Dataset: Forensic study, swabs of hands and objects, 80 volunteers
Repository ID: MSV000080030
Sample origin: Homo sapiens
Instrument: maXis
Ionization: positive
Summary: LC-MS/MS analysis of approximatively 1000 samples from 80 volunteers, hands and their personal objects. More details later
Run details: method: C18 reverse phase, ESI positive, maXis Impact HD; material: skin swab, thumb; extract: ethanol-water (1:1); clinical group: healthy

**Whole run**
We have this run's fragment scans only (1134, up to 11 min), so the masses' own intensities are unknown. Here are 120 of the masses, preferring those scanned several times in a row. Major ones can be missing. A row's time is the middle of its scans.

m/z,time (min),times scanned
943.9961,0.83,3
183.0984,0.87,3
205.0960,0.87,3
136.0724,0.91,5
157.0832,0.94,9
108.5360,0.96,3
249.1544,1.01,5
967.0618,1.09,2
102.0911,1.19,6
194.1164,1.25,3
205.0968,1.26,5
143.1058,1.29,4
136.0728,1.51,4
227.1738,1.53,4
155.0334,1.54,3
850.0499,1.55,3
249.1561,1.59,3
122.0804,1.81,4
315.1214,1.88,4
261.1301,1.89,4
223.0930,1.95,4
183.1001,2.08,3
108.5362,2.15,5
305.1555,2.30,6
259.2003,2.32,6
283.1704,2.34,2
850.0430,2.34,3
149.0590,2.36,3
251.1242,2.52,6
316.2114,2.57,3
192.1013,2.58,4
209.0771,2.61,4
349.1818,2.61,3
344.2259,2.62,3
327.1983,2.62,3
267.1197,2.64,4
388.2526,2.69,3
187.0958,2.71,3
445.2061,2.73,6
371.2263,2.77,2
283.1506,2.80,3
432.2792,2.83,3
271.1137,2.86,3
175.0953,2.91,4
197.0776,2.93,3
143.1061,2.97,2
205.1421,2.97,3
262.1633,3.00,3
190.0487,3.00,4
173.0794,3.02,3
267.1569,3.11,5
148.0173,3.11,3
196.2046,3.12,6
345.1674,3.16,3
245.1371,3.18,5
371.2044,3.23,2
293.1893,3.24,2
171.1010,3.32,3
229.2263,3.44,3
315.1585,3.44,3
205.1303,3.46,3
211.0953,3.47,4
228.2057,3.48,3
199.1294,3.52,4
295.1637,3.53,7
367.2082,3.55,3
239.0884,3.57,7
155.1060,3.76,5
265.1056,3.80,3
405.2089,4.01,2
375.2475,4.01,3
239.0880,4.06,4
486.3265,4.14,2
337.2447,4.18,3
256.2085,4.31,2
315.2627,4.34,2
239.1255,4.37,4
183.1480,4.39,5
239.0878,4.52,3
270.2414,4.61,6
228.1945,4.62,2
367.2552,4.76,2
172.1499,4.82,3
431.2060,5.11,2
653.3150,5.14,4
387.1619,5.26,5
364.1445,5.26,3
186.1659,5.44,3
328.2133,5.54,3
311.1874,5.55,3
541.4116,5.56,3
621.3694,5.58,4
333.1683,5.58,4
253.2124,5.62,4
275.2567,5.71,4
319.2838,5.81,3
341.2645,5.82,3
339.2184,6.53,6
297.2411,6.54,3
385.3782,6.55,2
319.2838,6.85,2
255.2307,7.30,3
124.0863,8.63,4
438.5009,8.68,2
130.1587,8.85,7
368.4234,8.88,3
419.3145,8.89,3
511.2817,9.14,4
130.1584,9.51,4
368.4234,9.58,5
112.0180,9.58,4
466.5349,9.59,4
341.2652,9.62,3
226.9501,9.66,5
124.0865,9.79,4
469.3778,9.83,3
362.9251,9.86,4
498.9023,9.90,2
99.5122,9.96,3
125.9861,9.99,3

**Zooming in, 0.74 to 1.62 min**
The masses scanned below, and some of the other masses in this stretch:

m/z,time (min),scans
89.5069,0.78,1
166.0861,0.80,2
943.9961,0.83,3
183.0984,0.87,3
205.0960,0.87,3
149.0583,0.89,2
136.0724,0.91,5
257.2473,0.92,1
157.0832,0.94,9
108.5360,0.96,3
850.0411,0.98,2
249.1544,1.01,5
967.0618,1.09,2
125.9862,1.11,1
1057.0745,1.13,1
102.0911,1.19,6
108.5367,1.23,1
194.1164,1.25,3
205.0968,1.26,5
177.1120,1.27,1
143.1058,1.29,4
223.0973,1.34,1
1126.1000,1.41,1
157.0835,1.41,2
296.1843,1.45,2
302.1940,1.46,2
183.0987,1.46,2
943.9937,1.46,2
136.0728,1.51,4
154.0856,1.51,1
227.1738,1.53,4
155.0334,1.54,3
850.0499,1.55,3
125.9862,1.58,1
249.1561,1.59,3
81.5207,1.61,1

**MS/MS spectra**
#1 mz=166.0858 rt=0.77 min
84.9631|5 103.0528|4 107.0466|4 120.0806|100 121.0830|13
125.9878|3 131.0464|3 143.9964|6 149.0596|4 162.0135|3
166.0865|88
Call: C9H12NO2+; most likely C9H11NO2 as [M+H]+. No structure assigned. A better scan would help confirm this. Confidence 0.84.
Peaks: m/z 120.0806 C8H10N+ loss of CH2O2; m/z 149.0596 C9H9O2+ loss of NH3; m/z 166.0865 C9H12NO2+ (precursor)

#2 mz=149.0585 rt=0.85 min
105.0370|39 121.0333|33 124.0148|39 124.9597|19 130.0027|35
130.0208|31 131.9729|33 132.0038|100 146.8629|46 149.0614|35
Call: Best ion formula, uncertain: C9H9O2+. A better scan would help confirm this. Much of the strong signal is not assigned to this ion.

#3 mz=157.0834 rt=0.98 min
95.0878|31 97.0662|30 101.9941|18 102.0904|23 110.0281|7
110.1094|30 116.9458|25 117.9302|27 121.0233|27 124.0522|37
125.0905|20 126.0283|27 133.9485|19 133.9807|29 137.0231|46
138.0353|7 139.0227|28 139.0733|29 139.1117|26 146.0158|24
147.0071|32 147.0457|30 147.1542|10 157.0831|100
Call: Losses from the precursor: H2O to 139.0733. Formula: undetermined. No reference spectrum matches.

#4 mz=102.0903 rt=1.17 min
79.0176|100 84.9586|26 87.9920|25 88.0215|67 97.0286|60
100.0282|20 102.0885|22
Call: Best ion formula, uncertain: C5H12NO+. A better scan would help confirm this. Much of the strong signal is not assigned to this ion.

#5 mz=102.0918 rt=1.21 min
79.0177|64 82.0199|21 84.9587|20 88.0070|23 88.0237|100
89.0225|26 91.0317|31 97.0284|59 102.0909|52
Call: Best ion formula, uncertain: C5H12NO+. A better scan would help confirm this. Much of the strong signal is not assigned to this ion.

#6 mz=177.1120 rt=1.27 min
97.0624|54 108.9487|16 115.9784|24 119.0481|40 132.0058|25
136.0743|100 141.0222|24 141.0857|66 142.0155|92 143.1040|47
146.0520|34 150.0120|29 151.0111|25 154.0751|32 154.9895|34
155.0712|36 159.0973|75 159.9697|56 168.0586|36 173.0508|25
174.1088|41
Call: Best ion formula, uncertain: C8H17O4+. The call may need more than this one scan. Much of the strong signal is not assigned to this ion.

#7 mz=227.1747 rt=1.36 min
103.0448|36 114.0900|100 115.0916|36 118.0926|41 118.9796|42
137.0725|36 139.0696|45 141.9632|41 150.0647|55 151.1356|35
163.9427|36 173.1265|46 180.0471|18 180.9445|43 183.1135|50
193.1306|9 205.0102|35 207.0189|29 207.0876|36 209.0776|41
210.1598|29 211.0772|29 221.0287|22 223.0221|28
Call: Best ion formula, uncertain: C12H23N2O2+. Much of the strong signal is not assigned to this ion.

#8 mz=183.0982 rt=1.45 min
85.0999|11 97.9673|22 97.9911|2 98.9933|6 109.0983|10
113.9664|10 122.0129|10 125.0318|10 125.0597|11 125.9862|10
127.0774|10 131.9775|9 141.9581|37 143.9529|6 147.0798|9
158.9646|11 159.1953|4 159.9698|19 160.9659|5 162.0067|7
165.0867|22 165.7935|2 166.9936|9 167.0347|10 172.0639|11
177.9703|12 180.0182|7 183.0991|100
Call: Best ion formula, uncertain: C6H11N6O+. The call may need more than this one scan.

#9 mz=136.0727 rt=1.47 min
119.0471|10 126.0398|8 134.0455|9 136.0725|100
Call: C6H11NNaO+; most likely C6H11NO as [M+Na]+. No structure assigned.

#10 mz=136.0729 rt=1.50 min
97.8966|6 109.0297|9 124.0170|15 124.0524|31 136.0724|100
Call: Best ion formula, uncertain: C6H11NNaO+. A better scan would help confirm this.

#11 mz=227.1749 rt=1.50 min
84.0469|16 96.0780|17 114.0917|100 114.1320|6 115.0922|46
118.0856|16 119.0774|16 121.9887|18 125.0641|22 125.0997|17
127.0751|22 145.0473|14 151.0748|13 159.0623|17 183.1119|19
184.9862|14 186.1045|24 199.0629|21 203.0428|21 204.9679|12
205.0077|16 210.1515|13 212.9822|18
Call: Elutes with scan 9, and the two masses fit one molecule, C6H11NO, as [M+Na]+ there and [2M+H]+ here. So this ion is probably C12H23N2O2+.

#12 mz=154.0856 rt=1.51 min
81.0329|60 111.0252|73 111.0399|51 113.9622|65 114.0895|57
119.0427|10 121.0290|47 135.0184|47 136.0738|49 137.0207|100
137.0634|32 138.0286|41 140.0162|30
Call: The ion is C8H12NO2+. Much of the strong signal is not assigned to this ion.

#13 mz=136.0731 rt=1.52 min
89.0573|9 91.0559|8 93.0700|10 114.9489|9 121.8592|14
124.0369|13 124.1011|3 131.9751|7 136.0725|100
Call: Best ion formula, uncertain: C6H11NNaO+. A better scan would help confirm this.

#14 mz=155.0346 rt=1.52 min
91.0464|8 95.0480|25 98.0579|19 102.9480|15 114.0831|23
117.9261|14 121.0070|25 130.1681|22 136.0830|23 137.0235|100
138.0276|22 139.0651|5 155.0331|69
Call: The ion is C7H7O4+. A better scan would help confirm this.

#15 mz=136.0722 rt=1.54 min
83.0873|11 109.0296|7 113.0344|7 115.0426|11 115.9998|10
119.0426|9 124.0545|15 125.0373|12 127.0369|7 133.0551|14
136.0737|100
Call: Best ion formula, uncertain: C6H11NNaO+. A better scan would help confirm this.

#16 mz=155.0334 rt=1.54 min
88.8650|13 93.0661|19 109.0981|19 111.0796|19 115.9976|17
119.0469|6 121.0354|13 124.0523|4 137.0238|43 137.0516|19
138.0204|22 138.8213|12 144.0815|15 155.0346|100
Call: C7H7O4+; most likely C7H6O4 as [M+H]+. No structure assigned.

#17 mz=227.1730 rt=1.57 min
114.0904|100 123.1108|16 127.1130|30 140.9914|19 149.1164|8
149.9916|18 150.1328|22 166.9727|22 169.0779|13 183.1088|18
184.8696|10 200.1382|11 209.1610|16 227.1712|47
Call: Appears at about the same time as scan 9, and together they fit one molecule, C6H11NO, as [M+Na]+ there and [2M+H]+ here. So this ion is probably C12H23N2O2+.

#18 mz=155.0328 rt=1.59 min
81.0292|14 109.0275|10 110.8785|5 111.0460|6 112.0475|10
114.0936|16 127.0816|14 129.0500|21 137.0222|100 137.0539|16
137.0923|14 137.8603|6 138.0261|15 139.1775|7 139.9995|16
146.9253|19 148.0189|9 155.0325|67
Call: C7H7O4+; most likely C7H6O4 as [M+H]+. No structure assigned.

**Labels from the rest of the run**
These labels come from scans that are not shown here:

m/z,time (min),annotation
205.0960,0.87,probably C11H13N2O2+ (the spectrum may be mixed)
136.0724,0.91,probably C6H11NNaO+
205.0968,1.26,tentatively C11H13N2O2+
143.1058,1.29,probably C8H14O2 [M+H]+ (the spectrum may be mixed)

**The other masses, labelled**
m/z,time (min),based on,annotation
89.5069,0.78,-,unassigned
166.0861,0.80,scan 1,probably C9H11NO2 [M+H]+
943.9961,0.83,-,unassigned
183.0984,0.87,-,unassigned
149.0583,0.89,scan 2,tentatively C9H9O2+ (the spectrum may be mixed)
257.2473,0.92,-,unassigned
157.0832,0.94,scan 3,unassigned
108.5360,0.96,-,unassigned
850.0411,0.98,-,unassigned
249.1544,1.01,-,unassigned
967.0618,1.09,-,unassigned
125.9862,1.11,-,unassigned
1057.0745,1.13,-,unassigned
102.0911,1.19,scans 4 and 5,tentatively C5H12NO+ (the spectrum may be mixed)
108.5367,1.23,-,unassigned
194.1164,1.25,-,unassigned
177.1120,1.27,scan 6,tentatively C8H17O4+ (the spectrum may be mixed)
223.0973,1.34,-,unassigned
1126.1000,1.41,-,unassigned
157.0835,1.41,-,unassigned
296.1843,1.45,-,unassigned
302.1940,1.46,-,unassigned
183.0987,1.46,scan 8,tentatively C6H11N6O+
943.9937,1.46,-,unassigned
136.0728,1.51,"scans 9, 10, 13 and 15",probably C6H11NO [M+Na]+
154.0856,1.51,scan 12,probably C8H12NO2+ (the spectrum may be mixed)
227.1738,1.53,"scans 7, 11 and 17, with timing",probably [2M+H]+ of the molecule that gives 136.0728 (C6H11NO)
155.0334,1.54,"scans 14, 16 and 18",probably C7H6O4 [M+H]+
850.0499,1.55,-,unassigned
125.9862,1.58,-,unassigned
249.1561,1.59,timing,probably [2M+Na]+ of the molecule that gives 136.0728 (C6H11NO)
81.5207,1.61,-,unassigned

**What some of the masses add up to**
- At 1.51 min, 3 masses probably come from one molecule, C6H11NO: 136.0728 [M+Na]+, 227.1738 [2M+H]+ and 249.1561 [2M+Na]+.